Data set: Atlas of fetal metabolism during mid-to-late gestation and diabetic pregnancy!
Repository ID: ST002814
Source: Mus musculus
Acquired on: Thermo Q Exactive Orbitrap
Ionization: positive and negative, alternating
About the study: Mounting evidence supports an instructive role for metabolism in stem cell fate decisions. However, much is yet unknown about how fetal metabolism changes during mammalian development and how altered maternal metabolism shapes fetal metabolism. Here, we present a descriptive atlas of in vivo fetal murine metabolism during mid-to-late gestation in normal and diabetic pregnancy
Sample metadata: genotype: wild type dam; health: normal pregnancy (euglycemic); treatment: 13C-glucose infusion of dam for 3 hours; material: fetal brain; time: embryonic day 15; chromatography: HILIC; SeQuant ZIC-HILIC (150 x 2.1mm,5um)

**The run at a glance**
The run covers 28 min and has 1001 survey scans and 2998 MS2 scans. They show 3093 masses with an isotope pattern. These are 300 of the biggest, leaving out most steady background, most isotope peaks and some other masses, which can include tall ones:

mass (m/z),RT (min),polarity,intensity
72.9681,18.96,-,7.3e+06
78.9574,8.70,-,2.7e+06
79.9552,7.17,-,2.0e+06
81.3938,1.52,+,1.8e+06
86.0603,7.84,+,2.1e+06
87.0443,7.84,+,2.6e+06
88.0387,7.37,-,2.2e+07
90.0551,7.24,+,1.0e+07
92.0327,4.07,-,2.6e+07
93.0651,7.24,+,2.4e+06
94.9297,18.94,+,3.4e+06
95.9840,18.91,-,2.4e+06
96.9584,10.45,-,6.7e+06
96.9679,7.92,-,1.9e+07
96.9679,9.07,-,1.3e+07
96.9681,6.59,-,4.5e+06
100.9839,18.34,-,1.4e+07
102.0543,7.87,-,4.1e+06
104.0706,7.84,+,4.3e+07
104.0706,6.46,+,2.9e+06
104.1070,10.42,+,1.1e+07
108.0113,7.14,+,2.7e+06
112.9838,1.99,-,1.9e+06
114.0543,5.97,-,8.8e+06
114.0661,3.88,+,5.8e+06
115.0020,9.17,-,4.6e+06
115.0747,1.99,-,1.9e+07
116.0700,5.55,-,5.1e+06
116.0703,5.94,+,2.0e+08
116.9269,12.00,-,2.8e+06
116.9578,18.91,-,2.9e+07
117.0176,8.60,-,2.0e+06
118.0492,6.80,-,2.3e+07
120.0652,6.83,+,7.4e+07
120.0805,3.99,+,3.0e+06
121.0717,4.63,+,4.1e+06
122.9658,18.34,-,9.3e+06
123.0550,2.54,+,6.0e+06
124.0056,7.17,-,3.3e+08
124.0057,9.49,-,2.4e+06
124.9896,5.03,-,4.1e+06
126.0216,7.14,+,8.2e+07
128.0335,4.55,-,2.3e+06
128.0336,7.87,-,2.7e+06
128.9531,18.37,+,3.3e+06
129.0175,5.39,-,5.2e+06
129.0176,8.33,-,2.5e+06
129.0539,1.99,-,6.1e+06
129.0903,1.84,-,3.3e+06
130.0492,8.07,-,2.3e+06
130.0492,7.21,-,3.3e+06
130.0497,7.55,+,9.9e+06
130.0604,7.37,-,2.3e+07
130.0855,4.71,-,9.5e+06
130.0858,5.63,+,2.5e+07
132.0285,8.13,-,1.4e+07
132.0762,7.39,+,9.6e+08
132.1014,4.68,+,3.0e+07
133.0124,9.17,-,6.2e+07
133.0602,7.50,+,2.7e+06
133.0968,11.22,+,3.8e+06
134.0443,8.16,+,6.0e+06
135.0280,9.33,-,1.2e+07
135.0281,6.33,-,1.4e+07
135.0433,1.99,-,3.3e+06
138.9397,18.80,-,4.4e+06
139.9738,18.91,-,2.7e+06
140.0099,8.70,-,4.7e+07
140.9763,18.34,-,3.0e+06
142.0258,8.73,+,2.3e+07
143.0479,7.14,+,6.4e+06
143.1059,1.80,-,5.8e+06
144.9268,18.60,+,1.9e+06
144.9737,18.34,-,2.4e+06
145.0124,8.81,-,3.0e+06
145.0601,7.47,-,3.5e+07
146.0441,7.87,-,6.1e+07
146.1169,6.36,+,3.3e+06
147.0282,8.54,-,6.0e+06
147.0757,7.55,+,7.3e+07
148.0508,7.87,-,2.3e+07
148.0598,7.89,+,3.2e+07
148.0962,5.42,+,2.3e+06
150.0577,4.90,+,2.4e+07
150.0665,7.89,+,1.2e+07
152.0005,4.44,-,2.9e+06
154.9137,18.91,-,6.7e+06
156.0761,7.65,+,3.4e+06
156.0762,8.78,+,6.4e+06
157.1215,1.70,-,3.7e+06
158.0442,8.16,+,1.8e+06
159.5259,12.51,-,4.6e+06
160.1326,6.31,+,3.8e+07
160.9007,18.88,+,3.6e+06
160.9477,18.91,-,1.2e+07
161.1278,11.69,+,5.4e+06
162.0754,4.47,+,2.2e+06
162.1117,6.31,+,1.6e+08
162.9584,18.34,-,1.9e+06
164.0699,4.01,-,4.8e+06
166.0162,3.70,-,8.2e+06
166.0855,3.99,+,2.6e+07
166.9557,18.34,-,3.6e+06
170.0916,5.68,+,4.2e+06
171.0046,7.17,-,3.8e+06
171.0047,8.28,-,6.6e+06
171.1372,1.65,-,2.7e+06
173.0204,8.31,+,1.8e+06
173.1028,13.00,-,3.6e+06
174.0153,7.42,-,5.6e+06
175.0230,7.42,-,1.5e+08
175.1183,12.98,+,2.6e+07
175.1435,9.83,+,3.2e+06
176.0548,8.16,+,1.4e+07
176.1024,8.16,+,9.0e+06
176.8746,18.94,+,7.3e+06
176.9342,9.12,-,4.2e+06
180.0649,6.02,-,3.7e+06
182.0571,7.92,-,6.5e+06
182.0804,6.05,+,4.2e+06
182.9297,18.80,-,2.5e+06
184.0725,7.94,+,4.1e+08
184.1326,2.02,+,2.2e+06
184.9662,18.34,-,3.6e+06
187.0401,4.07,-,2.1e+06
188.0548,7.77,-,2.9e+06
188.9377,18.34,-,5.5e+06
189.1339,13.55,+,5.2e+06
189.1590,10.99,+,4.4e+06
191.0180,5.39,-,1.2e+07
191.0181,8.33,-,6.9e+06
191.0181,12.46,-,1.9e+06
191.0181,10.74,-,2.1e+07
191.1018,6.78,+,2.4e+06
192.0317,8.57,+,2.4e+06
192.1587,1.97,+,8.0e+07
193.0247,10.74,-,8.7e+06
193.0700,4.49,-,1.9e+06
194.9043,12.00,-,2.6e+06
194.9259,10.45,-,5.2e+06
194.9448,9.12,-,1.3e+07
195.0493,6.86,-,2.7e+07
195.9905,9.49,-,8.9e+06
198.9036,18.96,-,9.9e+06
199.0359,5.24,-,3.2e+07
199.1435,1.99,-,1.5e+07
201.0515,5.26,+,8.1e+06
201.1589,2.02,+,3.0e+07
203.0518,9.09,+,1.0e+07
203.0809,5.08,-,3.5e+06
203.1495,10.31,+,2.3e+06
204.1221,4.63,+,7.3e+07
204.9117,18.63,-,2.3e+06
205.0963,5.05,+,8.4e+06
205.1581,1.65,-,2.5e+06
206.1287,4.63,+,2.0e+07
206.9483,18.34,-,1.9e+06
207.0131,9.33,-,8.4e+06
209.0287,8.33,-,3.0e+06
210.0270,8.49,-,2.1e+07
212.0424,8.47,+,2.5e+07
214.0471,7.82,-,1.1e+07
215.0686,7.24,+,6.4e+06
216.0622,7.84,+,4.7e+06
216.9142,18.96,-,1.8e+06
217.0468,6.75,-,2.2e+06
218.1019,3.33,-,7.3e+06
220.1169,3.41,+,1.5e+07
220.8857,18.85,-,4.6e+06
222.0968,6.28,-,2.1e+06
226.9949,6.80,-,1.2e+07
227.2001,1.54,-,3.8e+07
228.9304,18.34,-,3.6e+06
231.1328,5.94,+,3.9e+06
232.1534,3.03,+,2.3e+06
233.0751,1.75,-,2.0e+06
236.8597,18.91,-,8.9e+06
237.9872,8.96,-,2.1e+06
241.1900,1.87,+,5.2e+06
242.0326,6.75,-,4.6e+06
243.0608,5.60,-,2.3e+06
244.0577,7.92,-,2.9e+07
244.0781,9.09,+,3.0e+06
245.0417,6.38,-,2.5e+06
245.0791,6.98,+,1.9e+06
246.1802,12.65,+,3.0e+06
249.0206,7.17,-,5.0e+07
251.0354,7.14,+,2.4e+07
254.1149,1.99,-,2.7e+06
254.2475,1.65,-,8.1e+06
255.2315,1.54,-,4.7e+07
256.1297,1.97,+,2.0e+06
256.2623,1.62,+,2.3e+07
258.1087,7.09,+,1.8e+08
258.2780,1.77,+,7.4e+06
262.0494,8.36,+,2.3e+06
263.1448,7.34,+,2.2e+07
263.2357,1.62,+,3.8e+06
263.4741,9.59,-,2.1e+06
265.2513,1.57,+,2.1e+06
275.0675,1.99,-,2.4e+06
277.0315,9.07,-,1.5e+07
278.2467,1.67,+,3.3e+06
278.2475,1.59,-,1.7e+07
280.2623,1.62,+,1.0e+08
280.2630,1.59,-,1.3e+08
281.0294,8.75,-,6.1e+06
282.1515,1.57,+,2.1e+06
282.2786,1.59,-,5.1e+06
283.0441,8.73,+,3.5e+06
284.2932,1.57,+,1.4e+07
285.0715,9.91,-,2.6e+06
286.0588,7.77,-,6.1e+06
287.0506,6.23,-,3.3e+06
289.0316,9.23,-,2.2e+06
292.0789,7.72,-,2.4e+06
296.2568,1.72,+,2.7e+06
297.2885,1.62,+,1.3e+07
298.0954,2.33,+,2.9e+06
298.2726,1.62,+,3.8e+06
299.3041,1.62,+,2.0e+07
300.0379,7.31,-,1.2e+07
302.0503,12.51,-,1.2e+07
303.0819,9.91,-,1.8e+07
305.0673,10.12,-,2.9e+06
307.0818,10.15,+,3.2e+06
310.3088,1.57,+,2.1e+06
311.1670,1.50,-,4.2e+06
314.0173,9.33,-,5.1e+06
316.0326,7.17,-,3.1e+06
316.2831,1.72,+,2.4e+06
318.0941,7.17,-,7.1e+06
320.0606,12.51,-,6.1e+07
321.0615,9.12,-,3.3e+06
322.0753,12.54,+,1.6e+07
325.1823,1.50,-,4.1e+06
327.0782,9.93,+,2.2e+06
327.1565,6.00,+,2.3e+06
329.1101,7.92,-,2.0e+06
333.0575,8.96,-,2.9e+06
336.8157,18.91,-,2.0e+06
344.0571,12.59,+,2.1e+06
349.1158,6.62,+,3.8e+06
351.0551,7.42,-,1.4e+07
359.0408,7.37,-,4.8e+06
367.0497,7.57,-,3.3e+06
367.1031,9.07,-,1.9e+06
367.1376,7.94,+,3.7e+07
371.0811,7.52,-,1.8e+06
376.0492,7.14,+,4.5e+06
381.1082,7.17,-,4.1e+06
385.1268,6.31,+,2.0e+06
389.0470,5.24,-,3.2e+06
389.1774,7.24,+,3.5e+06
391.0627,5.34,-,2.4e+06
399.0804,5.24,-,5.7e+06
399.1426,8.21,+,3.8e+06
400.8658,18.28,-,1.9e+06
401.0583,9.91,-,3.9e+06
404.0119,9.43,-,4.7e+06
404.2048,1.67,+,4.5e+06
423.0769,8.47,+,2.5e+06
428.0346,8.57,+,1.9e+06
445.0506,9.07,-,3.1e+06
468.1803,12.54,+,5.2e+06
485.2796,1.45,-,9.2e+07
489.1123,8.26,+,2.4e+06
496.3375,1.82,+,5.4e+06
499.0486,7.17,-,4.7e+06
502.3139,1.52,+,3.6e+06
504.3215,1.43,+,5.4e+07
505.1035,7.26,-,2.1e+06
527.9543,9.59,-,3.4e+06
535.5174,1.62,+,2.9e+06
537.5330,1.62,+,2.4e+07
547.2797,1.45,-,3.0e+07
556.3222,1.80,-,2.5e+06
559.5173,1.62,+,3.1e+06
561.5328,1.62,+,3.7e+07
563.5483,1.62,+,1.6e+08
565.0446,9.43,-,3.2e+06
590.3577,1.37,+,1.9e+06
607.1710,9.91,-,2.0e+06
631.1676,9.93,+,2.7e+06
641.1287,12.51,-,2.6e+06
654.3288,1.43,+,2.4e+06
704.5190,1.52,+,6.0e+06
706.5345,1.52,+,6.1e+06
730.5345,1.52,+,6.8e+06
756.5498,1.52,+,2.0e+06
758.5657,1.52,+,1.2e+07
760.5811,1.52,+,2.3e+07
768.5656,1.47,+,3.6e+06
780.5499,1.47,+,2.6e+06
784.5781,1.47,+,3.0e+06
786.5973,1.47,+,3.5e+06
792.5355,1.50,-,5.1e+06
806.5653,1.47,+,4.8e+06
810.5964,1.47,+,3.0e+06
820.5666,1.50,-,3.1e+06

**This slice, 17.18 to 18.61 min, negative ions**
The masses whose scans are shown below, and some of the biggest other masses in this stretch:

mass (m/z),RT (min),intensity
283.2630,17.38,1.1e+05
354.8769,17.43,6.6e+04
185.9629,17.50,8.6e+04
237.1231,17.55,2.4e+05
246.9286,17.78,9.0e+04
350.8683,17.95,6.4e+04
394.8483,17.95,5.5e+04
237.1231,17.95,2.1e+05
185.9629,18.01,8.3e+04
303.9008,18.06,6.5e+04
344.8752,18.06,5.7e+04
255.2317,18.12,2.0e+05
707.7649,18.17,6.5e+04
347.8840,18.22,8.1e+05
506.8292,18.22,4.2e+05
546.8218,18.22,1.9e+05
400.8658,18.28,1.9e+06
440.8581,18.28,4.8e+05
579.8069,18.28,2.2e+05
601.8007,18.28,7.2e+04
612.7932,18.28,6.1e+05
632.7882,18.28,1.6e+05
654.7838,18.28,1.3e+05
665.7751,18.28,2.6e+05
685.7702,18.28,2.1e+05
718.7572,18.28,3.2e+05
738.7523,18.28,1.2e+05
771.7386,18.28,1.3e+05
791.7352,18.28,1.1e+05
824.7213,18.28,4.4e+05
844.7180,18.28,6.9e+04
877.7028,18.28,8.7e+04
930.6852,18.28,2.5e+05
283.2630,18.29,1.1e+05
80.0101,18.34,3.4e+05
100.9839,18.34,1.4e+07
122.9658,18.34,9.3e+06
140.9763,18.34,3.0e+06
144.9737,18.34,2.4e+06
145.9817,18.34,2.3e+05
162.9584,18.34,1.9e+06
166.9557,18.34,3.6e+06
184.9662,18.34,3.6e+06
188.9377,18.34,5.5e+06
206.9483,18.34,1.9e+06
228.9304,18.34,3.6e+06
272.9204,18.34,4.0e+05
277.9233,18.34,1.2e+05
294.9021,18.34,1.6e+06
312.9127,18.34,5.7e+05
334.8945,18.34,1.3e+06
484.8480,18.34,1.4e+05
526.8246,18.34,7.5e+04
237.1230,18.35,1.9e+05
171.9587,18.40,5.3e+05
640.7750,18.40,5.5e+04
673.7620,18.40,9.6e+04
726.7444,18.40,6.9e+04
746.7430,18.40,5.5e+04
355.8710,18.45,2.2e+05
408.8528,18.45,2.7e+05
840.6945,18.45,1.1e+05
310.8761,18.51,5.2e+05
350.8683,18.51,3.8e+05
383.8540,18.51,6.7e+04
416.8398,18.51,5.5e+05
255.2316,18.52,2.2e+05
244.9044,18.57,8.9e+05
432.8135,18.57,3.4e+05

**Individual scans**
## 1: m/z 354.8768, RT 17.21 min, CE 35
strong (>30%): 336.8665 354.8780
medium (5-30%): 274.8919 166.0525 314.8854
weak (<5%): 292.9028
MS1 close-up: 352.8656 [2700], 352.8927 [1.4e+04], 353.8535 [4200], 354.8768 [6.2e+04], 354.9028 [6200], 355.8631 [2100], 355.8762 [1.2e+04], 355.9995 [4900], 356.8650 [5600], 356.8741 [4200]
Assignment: Reads as inorganic or metal-containing ion. (p = 0.80)

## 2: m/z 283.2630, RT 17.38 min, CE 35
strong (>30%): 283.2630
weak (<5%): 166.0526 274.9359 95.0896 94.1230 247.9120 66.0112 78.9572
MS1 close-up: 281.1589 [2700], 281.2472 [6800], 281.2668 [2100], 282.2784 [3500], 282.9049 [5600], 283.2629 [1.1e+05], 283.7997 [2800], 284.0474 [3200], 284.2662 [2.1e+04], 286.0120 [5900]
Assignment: Ion formula probably C18H35O2-.

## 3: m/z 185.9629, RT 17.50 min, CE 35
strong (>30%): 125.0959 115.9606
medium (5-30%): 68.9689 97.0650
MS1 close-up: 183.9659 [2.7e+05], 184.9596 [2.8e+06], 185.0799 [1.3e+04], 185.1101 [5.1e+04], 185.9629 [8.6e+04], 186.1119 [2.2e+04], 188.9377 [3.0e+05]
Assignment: Reads as inorganic or metal-containing ion. A better scan would help confirm this. (p = 0.78)

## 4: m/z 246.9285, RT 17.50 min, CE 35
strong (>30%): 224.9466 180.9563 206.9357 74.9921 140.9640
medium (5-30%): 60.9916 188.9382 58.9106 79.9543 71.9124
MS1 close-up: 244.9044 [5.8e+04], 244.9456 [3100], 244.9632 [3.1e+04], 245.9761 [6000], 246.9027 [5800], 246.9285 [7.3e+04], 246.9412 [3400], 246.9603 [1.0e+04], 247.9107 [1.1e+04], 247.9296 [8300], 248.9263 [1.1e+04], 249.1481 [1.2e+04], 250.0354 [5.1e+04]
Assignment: Reads as inorganic or metal-containing ion. (p = 0.80)

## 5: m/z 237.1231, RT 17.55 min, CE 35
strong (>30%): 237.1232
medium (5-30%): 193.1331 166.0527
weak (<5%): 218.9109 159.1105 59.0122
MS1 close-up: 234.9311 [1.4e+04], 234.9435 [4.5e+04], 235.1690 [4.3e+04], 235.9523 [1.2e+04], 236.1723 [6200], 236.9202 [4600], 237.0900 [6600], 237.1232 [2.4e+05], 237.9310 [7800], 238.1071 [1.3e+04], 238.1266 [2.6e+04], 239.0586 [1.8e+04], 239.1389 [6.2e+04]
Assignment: Ion formula probably C12H17N2O3-.

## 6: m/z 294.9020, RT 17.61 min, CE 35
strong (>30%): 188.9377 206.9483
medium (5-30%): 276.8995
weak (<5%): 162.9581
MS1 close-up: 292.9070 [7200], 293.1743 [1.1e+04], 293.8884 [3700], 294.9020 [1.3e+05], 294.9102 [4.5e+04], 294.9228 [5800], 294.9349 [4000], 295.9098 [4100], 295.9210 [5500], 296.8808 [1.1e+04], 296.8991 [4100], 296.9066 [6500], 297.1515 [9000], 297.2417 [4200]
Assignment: Reads as inorganic or metal-containing ion. (p = 0.80)

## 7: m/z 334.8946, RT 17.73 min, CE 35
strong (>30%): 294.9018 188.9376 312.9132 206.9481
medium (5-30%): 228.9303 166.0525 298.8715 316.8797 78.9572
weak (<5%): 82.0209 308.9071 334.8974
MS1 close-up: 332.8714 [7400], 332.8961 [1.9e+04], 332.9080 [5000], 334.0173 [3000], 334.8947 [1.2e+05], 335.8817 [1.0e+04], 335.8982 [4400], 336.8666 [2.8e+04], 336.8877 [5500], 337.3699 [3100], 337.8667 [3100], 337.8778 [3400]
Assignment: Reads as inorganic or metal-containing ion. (p = 0.80)

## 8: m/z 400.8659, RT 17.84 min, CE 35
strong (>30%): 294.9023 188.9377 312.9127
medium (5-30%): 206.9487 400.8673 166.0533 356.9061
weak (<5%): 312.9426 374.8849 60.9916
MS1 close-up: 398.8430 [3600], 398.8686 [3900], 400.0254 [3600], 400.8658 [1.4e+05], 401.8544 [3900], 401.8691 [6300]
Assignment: Reads as inorganic or metal-containing ion. (p = 0.80)

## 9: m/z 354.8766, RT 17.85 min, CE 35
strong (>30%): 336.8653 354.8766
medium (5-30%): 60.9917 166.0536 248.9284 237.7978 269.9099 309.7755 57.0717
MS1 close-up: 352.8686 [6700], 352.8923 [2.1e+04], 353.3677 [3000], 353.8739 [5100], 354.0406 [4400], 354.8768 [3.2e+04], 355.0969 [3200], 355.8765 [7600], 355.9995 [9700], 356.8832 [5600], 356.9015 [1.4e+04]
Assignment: Reads as inorganic or metal-containing ion. (p = 0.80)

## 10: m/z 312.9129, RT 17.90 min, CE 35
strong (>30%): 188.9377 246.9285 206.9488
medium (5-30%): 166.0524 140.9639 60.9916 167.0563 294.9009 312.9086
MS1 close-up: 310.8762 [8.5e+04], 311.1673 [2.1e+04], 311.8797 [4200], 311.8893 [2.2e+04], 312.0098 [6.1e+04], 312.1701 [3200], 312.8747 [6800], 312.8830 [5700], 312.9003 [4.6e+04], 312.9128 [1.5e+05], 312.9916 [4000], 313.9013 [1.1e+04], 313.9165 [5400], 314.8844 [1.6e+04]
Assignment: Reads as inorganic or metal-containing ion. (p = 0.80)

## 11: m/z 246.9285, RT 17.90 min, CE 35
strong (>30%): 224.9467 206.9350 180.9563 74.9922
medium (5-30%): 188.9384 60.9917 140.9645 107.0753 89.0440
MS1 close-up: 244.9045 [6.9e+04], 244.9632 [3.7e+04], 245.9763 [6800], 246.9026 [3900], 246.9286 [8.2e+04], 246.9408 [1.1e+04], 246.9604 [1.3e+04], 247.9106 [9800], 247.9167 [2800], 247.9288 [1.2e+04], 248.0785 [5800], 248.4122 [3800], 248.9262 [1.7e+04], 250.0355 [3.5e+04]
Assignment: Reads as inorganic or metal-containing ion. (p = 0.80)

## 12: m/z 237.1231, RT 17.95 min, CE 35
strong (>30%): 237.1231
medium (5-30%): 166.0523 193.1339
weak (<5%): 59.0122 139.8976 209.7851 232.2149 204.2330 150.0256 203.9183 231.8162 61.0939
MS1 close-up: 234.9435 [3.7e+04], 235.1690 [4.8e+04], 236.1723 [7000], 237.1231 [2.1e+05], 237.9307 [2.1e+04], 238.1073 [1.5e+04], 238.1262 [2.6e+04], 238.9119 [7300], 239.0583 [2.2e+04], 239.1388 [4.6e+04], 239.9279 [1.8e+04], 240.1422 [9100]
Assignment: Ion formula probably C12H17N2O3-. A better scan would help confirm this.

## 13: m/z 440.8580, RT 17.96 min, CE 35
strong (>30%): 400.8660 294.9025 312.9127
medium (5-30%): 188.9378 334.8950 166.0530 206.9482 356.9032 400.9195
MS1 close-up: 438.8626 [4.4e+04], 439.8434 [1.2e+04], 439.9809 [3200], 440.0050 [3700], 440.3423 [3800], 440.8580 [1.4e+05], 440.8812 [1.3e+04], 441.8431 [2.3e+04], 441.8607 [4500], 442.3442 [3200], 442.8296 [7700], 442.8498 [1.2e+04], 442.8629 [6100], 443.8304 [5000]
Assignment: Reads as inorganic or metal-containing ion. (p = 0.80)

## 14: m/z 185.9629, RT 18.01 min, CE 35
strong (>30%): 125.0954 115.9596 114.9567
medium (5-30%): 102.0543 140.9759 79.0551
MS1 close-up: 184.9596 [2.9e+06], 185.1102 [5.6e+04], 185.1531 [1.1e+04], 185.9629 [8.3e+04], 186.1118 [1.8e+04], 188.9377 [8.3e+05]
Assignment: Reads as inorganic or metal-containing ion. (p = 0.80)

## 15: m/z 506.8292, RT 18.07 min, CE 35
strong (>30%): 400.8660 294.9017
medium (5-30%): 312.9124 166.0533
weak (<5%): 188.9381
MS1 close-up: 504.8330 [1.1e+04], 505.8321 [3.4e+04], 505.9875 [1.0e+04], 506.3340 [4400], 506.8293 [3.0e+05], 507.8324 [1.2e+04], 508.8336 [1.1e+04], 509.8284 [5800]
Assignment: Reads as inorganic or metal-containing ion. (p = 0.80)

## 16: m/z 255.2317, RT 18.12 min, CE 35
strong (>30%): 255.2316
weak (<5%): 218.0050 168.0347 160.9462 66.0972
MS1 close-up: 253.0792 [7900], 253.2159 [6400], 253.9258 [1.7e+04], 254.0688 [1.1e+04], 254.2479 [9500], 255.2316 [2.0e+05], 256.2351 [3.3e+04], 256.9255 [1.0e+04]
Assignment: Ion formula C16H31O2-; adduct and structure open.

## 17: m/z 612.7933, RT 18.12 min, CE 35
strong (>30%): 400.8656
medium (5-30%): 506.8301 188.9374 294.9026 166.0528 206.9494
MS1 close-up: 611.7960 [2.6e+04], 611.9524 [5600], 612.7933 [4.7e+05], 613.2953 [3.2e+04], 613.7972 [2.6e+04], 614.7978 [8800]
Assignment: Reads as inorganic or metal-containing ion. (p = 0.80)

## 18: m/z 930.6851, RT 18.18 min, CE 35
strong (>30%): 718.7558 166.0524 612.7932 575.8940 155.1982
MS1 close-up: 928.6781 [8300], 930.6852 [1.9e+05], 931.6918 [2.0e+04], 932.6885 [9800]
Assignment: Ion formula probably C51H96NO13-. A better scan would help confirm this. Much of the strong signal is not assigned to this ion.

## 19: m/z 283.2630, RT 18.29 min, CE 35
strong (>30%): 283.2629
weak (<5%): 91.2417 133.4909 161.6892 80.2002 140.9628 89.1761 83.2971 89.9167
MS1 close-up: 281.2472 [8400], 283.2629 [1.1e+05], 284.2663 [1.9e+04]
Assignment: Ion formula C18H35O2-; adduct and structure open. A better scan would help confirm this.

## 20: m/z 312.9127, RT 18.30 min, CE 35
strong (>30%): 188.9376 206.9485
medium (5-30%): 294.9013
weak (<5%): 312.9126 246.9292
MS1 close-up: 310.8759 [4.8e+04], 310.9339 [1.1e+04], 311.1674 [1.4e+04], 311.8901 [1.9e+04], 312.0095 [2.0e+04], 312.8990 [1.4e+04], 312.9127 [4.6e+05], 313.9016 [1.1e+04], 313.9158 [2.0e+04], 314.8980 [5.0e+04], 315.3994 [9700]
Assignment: Reads as inorganic or metal-containing ion. (p = 0.80)

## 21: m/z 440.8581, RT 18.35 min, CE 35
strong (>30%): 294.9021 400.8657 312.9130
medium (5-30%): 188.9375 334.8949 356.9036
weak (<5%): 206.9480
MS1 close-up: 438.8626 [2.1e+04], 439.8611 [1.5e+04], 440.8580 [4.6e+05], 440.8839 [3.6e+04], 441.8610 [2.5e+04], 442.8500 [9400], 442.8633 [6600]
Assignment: Reads as inorganic or metal-containing ion. (p = 0.80)

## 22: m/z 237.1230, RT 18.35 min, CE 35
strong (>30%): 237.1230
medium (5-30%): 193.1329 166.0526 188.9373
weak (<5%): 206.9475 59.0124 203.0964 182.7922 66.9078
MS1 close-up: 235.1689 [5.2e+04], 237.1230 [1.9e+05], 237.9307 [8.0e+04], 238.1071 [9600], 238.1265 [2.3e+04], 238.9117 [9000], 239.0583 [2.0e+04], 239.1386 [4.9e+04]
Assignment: Ion formula probably C12H17N2O3-. A better scan would help confirm this.

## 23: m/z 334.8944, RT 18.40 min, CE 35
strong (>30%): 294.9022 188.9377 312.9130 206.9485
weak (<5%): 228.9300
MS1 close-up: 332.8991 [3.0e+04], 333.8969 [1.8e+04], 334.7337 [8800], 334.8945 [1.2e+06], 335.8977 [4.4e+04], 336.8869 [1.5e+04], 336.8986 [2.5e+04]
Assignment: Reads as inorganic or metal-containing ion. (p = 0.80)

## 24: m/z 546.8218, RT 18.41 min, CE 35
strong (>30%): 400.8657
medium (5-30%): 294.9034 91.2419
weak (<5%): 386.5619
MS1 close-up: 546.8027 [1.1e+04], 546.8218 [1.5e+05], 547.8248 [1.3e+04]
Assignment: Reads as inorganic or metal-containing ion. A better scan would help confirm this. (p = 0.78)

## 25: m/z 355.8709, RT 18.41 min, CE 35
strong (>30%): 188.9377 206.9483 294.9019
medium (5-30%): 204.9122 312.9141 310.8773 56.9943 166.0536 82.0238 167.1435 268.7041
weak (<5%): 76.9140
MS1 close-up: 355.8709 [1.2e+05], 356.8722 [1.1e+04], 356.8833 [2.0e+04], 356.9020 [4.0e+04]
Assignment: Reads as inorganic or metal-containing ion. (p = 0.80)

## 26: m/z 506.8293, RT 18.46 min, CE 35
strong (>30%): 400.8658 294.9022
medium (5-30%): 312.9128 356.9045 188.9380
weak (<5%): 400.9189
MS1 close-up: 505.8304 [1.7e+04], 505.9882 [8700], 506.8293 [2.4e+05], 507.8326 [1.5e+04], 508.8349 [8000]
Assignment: Reads as inorganic or metal-containing ion. (p = 0.80)

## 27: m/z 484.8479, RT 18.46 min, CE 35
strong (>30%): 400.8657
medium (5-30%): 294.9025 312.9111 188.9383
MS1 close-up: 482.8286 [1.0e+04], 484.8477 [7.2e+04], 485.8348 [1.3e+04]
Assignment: Reads as inorganic or metal-containing ion. (p = 0.80)

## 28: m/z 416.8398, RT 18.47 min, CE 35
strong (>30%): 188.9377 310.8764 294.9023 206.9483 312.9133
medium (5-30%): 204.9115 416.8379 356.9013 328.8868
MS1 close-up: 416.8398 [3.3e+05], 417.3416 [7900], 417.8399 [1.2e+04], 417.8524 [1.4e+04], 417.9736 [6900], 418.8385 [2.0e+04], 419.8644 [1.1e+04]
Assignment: Reads as inorganic or metal-containing ion. (p = 0.80)

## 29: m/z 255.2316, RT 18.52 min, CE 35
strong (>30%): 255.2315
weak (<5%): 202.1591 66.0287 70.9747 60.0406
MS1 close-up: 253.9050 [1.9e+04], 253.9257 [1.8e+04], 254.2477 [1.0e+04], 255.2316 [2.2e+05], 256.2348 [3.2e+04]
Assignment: Ion formula C16H31O2-; adduct and structure open.

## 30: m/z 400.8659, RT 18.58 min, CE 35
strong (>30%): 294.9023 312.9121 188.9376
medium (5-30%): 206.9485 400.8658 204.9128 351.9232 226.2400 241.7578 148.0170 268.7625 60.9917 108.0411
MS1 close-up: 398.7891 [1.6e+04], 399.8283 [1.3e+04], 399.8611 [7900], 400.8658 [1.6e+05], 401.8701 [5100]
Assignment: Reads as inorganic or metal-containing ion. (p = 0.80)

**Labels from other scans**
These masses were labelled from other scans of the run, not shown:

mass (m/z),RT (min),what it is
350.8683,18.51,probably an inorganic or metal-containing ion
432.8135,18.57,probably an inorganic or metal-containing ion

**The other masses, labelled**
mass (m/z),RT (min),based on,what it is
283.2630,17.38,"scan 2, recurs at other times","tentatively C18H35O2- (perhaps background, or a peak's tail)"
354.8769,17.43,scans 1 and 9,probably an inorganic or metal-containing ion
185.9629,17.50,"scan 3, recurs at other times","probably an inorganic or metal-containing ion (perhaps background, or a peak's tail)"
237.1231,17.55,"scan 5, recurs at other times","tentatively C12H17N2O3- (perhaps background, or a peak's tail)"
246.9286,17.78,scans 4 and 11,probably an inorganic or metal-containing ion
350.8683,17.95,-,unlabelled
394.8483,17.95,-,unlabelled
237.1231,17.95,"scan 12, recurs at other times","tentatively C12H17N2O3- (perhaps background, or a peak's tail)"
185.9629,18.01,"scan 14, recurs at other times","probably an inorganic or metal-containing ion (perhaps background, or a peak's tail)"
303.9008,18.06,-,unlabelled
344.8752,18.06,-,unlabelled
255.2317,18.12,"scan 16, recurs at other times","probably C16H31O2- (perhaps background, or a peak's tail)"
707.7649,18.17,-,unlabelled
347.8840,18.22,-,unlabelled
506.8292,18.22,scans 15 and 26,probably an inorganic or metal-containing ion
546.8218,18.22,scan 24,probably an inorganic or metal-containing ion
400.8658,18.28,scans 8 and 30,probably an inorganic or metal-containing ion
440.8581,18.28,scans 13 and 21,probably an inorganic or metal-containing ion
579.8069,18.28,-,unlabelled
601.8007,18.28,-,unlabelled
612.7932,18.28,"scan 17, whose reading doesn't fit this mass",unlabelled
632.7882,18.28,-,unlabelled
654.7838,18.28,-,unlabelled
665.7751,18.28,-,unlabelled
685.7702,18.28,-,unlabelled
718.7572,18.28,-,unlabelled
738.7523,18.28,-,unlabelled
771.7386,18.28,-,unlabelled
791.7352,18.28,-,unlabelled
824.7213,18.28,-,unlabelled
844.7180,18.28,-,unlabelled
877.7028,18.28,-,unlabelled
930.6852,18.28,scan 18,tentatively C51H96NO13- (the spectrum may be mixed)
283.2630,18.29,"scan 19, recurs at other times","probably C18H35O2- (perhaps background, or a peak's tail)"
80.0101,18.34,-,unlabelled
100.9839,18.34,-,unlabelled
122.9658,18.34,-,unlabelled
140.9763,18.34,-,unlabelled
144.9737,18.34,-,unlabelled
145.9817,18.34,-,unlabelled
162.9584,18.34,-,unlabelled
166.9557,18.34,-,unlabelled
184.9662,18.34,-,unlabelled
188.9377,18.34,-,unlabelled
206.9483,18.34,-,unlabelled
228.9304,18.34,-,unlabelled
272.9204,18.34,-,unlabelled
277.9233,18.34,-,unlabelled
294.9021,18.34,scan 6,probably an inorganic or metal-containing ion
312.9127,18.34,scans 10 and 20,probably an inorganic or metal-containing ion
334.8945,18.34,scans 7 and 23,probably an inorganic or metal-containing ion
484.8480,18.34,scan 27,probably an inorganic or metal-containing ion
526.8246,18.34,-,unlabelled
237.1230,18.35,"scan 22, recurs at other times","tentatively C12H17N2O3- (perhaps background, or a peak's tail)"
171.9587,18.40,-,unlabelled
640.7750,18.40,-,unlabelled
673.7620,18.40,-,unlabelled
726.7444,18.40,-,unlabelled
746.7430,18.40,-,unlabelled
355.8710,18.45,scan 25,probably an inorganic or metal-containing ion
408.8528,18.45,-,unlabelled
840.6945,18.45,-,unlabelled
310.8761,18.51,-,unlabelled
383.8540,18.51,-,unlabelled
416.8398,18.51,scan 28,probably an inorganic or metal-containing ion
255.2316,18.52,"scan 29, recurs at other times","probably C16H31O2- (perhaps background, or a peak's tail)"
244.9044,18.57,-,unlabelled